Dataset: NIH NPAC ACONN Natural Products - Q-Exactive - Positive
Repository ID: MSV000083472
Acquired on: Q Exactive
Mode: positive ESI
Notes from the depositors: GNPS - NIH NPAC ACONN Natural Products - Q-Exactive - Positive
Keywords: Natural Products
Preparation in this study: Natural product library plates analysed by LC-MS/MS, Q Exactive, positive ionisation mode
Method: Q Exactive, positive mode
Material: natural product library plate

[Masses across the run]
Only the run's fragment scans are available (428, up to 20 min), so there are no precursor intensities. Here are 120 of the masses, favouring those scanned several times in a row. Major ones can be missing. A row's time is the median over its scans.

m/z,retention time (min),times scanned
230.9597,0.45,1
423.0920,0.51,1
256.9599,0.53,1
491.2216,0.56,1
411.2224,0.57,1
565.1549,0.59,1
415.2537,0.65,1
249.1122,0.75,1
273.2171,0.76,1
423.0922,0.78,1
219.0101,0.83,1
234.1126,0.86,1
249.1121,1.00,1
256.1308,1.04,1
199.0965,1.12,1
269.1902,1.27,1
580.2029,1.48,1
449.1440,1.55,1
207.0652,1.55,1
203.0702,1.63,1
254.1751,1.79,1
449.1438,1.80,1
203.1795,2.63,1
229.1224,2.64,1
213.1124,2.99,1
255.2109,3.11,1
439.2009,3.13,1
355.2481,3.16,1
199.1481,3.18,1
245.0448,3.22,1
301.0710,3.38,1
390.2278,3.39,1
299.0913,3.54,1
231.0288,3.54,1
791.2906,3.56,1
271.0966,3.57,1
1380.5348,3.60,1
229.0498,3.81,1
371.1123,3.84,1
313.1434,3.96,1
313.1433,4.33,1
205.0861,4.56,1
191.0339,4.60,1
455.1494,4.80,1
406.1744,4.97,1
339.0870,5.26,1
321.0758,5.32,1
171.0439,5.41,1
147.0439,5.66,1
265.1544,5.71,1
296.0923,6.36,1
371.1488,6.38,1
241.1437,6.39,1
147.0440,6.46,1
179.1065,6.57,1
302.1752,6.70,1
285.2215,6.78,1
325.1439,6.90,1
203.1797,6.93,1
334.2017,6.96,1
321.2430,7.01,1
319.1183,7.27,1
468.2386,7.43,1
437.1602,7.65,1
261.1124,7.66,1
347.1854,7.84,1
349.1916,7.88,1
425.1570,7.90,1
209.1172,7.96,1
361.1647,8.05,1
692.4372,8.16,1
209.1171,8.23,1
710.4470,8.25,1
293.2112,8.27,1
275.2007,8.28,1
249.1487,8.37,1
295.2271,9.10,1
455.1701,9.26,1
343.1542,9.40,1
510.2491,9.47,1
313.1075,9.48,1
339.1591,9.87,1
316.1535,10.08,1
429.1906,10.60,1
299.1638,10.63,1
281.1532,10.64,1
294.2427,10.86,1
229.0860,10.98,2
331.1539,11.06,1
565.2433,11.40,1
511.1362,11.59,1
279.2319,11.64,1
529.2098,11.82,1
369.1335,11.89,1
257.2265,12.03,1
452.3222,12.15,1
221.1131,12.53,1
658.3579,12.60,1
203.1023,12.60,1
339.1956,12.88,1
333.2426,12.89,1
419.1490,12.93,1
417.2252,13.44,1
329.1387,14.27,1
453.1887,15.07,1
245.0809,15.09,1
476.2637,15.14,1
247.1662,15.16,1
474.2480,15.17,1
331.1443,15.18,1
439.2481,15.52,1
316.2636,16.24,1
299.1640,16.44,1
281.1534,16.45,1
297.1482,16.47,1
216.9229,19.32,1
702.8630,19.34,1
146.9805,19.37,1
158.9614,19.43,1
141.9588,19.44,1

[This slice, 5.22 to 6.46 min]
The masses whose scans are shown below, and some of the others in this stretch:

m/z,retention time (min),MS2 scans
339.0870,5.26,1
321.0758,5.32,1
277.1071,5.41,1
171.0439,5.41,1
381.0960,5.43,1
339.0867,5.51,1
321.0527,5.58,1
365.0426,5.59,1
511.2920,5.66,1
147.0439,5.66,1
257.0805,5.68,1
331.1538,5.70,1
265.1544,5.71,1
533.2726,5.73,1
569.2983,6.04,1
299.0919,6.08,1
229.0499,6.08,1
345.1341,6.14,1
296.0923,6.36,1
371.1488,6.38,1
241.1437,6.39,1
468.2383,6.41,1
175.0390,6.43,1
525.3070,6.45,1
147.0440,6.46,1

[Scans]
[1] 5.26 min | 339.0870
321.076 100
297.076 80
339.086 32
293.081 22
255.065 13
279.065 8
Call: C19H14O6, seen as [M+H]+. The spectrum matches Rabelomycin, CC1(O)CC(=O)c2c(cc(O)c3c2C(=O)c2cccc(O)c2C3=O)C1 (MSI level 2). Belongs to Phenylpropanoids and polyketides / Angucyclines.
Peak assignments: 339.086 = precursor | 321.076 = C19H13O5+ | 297.076 = C17H13O5+ | 293.081 = C18H13O4+ | 279.065 = C17H11O4+ | 255.065 = C15H11O4+

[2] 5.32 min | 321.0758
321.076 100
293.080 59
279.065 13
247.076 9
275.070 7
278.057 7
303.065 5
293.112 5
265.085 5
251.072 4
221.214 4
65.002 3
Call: Appears at about the same time as scan 1, and together they fit one molecule, C19H14O6, as [M+H]+ there and [M+H-H2O]+ here. So this ion is probably C19H13O5+.
Peak assignments: 321.076 = precursor | 303.065 = C19H11O4+ | 293.080 = C18H13O4+ | 279.065 = C17H11O4+ | 278.057 = C17H10O4+• | 275.070 = C18H11O3+ | 265.085 = C17H13O3+ | 247.076 = C17H11O2+ | 65.002 = C4HO+

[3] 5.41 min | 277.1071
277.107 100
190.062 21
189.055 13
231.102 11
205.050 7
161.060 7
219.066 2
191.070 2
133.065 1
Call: Likely formula C15H16O5 ([M+H]+, ion C15H17O5+). (p = 0.96). Likely class: Coumarins and derivatives.
Possible structures for C15H16O5 [M+H]+ (probability): COc1cc2oc(=O)ccc2cc1CC(=O)C(C)(C)O (in silico) (0.14) | C=C(C)C(Cc1cc2ccc(=O)oc2cc1OC)OO (0.04) | other (0.82)
Peak assignments: 277.107 = precursor | 231.102 = C14H15O3+ | 219.066 = C12H11O4+ | 205.050 = C11H9O4+ | 191.070 = C11H11O3+ | 190.062 = C11H10O3+• | 189.055 = C11H9O3+ | 161.060 = C10H9O2+

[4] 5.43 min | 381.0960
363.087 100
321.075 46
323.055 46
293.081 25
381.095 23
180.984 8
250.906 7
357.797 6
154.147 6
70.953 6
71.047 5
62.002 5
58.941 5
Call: Mass differences fit C2H4O2 to 321.075. Candidate ion formulas, none certain: C21H17O7+, score 0.77. If right, neutral C21H16O7, [M+H]+. If C21H17O7+: assigned ions: 363.087 C21H15O6+, 323.055 C18H11O6+, 321.075 C19H13O5+, 293.081 C18H13O4+.

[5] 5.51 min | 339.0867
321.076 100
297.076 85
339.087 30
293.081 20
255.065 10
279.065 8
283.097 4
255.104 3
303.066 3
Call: Putatively Rabelomycin (C19H14O6, [M+H]+): CC1(O)CC(=O)c2c(cc(O)c3c2C(=O)c2cccc(O)c2C3=O)C1.
Peak assignments: 339.087 = precursor | 321.076 = C19H13O5+ | 297.076 = C17H13O5+ | 293.081 = C18H13O4+ | 283.097 = C17H15O4+ | 279.065 = C17H11O4+ | 255.065 = C15H11O4+

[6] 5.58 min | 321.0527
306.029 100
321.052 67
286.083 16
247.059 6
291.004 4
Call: Likely formula C16H13ClO5 ([M+H]+, ion C16H14ClO5+). (p = 0.93).
Peak assignments: 321.052 = precursor | 306.029 = C15H11ClO5+• | 286.083 = C16H14O5+• | 247.059 = C13H11O5+

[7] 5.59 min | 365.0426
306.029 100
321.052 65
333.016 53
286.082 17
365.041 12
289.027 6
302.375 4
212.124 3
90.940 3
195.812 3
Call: Mass differences fit CH4O to 333.016, CO2 to 321.052. Candidate ion formulas, none certain: C17H14ClO7+, score 0.20.

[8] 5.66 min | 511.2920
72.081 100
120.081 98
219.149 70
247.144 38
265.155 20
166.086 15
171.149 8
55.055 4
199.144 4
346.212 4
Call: [M+H]+ of C28H38N4O5; probably Bilaid A, CC(C)C(NC(=O)C(N)Cc1ccccc1)C(=O)NC(C(=O)NC(Cc1ccccc1)C(=O)O)C(C)C or a near isomer. (p = 0.72).
Peak assignments: 265.155 = C14H21N2O3+ | 247.144 = C14H19N2O2+ | 219.149 = C13H19N2O+ | 171.149 = C9H19N2O+ | 166.086 = C9H12NO2+ | 120.081 = C8H10N+ | 72.081 = C4H10N+ | 55.055 = C4H7+

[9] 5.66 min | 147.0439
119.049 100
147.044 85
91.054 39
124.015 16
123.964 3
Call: Ion formula C9H7O2+; adduct and structure open. (p = 1.00).
Peak assignments: 147.044 = precursor | 119.049 = C8H7O+ | 91.054 = C7H7+

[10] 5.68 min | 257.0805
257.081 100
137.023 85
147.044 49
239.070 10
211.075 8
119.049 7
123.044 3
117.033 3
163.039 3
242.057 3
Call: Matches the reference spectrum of isoliquiritigenin. Formula C15H12O4, ion [M+H]+, structure O=C(C=Cc1ccc(O)cc1)c1ccc(O)cc1O. Ambiguous: Liquiritigenin (O=C1CC(c2ccc(O)cc2)Oc2cc(O)ccc21) fits too. Compound class: Linear 1,3-diarylpropanoids.
Peak assignments: 257.081 = precursor | 239.070 = C15H11O3+ | 211.075 = C14H11O2+ | 163.039 = C9H7O3+ | 147.044 = C9H7O2+ | 137.023 = C7H5O3+ | 123.044 = C7H7O2+ | 119.049 = C8H7O+ | 117.033 = C8H5O+

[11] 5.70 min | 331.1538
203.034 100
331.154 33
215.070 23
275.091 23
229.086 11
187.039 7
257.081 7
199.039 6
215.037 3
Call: Ion formula C19H23O5+; adduct and structure open. (p = 1.00). Likely class: Coumarins and derivatives.
Peak assignments: 331.154 = precursor | 275.091 = C15H15O5+ | 257.081 = C15H13O4+ | 229.086 = C14H13O3+ | 215.070 = C13H11O3+ | 203.034 = C11H7O4+ | 199.039 = C12H7O3+ | 187.039 = C11H7O3+

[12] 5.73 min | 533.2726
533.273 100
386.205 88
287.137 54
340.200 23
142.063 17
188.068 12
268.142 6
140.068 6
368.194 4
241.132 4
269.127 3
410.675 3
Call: Comes out with scan 8, and the two masses fit one molecule, C28H38N4O5, as [M+H]+ there and [M+Na]+ here. [M+Na]+ of C28H38N4O5; probably Bilaid A, CC(C)C(NC(=O)C(N)Cc1ccccc1)C(=O)NC(C(=O)NC(Cc1ccccc1)C(=O)O)C(C)C or a near isomer. (p = 0.71).
Peak assignments: 533.273 = precursor | 386.205 = C19H29N3NaO4+ | 368.194 = C19H27N3NaO3+ | 340.200 = C18H27N3NaO2+ | 287.137 = C14H20N2NaO3+ | 268.142 = C14H19N3NaO+ | 188.068 = C9H11NNaO2+ | 142.063 = C8H9NNa+ | 140.068 = C5H11NNaO2+

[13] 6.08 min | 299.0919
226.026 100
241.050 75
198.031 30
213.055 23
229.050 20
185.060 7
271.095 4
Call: Best ion formula, uncertain: C17H15O5+. (p = 0.76).
Peak assignments: 241.050 = C14H9O4+ | 229.050 = C13H9O4+ | 213.055 = C13H9O3+ | 185.060 = C12H9O2+

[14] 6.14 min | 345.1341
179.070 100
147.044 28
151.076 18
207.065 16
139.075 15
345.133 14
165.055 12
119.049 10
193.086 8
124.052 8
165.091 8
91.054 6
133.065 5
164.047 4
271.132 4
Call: Likely formula C19H20O6 ([M+H]+, ion C19H21O6+). (p = 0.78). Likely class: Stilbenes.
Peak assignments: 345.133 = precursor | 207.065 = C11H11O4+ | 193.086 = C11H13O3+ | 179.070 = C10H11O3+ | 165.091 = C10H13O2+ | 165.055 = C9H9O3+ | 151.076 = C9H11O2+ | 147.044 = C9H7O2+ | 139.075 = C8H11O2+ | 133.065 = C9H9O+ | 119.049 = C8H7O+ | 91.054 = C7H7+

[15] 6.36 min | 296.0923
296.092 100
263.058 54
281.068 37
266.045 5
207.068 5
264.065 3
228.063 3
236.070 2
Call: [M+H]+ of C17H13NO4; probably Piperolactam D, COc1c(OC)c(O)c2c3c(cc4ccccc42)NC(=O)c13 or a near isomer. (p = 0.70). Likely class: Aristolactams.
Possible structures for C17H13NO4 [M+H]+ (probability): Piperolactam D, COc1c(OC)c(O)c2c3c(cc4ccccc42)NC(=O)c13 (0.22) | Goniopedaline, COc1c(O)c(OC)c2c3c(cc4ccccc42)NC(=O)c13 (0.10) | other (0.68)
Peak assignments: 296.092 = precursor | 281.068 = C16H11NO4+• | 266.045 = C15H8NO4+ | 264.065 = C16H10NO3+ | 263.058 = C16H9NO3+•

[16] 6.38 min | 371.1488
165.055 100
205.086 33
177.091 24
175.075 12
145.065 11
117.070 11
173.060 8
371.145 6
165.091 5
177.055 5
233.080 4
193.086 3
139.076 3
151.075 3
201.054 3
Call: Ion formula C21H23O6+; adduct and structure open. (p = 0.98).
Peak assignments: 371.145 = precursor | 205.086 = C12H13O3+ | 177.091 = C11H13O2+ | 177.055 = C10H9O3+ | 175.075 = C11H11O2+ | 173.060 = C11H9O2+ | 165.091 = C10H13O2+ | 165.055 = C9H9O3+ | 145.065 = C10H9O+ | 117.070 = C9H9+

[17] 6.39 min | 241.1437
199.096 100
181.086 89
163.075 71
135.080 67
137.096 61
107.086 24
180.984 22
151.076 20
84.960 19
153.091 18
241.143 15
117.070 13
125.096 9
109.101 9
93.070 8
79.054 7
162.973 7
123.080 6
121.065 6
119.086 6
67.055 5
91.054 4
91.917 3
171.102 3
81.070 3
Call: Likely formula C13H20O4 ([M+H]+, ion C13H21O4+). (p = 0.96).
Possible structures for C13H20O4 [M+H]+ (probability): CC(C)OC(=O)C1C(C)CC2(C)CC1C(=O)O2 (0.20) | other (0.80)
Peak assignments: 241.143 = precursor | 199.096 = C10H15O4+ | 181.086 = C10H13O3+ | 163.075 = C10H11O2+ | 153.091 = C9H13O2+ | 151.076 = C9H11O2+ | 137.096 = C9H13O+ | 135.080 = C9H11O+ | 125.096 = C8H13O+ | 123.080 = C8H11O+ | 121.065 = C8H9O+ | 119.086 = C9H11+ | 117.070 = C9H9+ | 109.101 = C8H13+ | 107.086 = C8H11+ | 93.070 = C7H9+ | 79.054 = C6H7+ | 67.055 = C5H7+

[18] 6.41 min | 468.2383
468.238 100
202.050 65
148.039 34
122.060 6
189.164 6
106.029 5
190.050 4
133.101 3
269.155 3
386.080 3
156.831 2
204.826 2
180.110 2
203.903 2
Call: Likely formula C27H33NO6 ([M+H]+, ion C27H34NO6+). (p = 0.97).
Possible structures for C27H33NO6 [M+H]+ (probability): Pyripyropene G, CC(=O)OC1CCC2(C)C3C(O)c4c(cc(-c5cccnc5)oc4=O)OC3(C)CCC2C1(C)C (0.21) | 11-deacetylpyripyropene O, CC(=O)OC1CCC2(C)C3Cc4c(cc(-c5cccnc5)oc4=O)OC3(C)CCC2C1(C)CO (0.11) | CC(=O)OC1CC2C(C)C(C)CCC2(C)C2C(O)c3c(cc(-c4cccnc4)oc3=O)OC12C (0.10) | other (0.58)
Peak assignments: 468.238 = precursor | 202.050 = C11H8NO3+ | 190.050 = C10H8NO3+ | 189.164 = C14H21+ | 148.039 = C8H6NO2+ | 133.101 = C10H13+ | 122.060 = C7H8NO+ | 106.029 = C6H4NO+

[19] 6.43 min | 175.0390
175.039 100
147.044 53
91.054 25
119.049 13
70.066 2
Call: Ion formula C10H7O3+; adduct and structure open. (p = 1.00).
Peak assignments: 175.039 = precursor | 147.044 = C9H7O2+ | 119.049 = C8H7O+ | 91.054 = C7H7+

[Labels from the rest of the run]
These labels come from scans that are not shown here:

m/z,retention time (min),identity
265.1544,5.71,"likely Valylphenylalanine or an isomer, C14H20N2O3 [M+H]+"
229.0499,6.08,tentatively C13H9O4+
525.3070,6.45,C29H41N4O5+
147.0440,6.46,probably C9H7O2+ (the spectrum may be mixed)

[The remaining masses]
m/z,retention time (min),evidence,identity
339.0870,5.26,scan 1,"putatively Rabelomycin, C19H14O6 [M+H]+"
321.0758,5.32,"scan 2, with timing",probably [M+H-H2O]+ of the molecule that gives 339.0870 (putatively Rabelomycin)
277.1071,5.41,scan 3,probably C15H16O5 [M+H]+
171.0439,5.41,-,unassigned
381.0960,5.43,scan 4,unassigned
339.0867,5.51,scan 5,"putatively Rabelomycin, C19H14O6 [M+H]+"
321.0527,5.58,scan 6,probably C16H13ClO5 [M+H]+
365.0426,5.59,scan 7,unassigned
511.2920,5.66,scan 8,"likely Bilaid A or an isomer, C28H38N4O5 [M+H]+"
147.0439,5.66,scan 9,C9H7O2+
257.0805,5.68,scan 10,"putatively isoliquiritigenin or an isomer, C15H12O4 [M+H]+"
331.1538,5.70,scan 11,C19H23O5+
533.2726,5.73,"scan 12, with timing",probably [M+Na]+ of the molecule that gives 511.2920 (likely Bilaid A or an isomer)
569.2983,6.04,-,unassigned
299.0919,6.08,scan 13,tentatively C17H15O5+
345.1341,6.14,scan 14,probably C19H20O6 [M+H]+
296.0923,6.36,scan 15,"likely Piperolactam D or an isomer, C17H13NO4 [M+H]+"
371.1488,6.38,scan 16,C21H23O6+
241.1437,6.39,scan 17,probably C13H20O4 [M+H]+
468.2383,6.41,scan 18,probably C27H33NO6 [M+H]+
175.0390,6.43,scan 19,C10H7O3+

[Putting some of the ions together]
- At 5.26 min, 2 masses probably come from one molecule, putatively Rabelomycin (C19H14O6): 339.0870 [M+H]+ and 321.0758 [M+H-H2O]+.
- At 5.66 min, 2 masses probably come from one molecule, likely Bilaid A or an isomer (C28H38N4O5): 511.2920 [M+H]+ and 533.2726 [M+Na]+.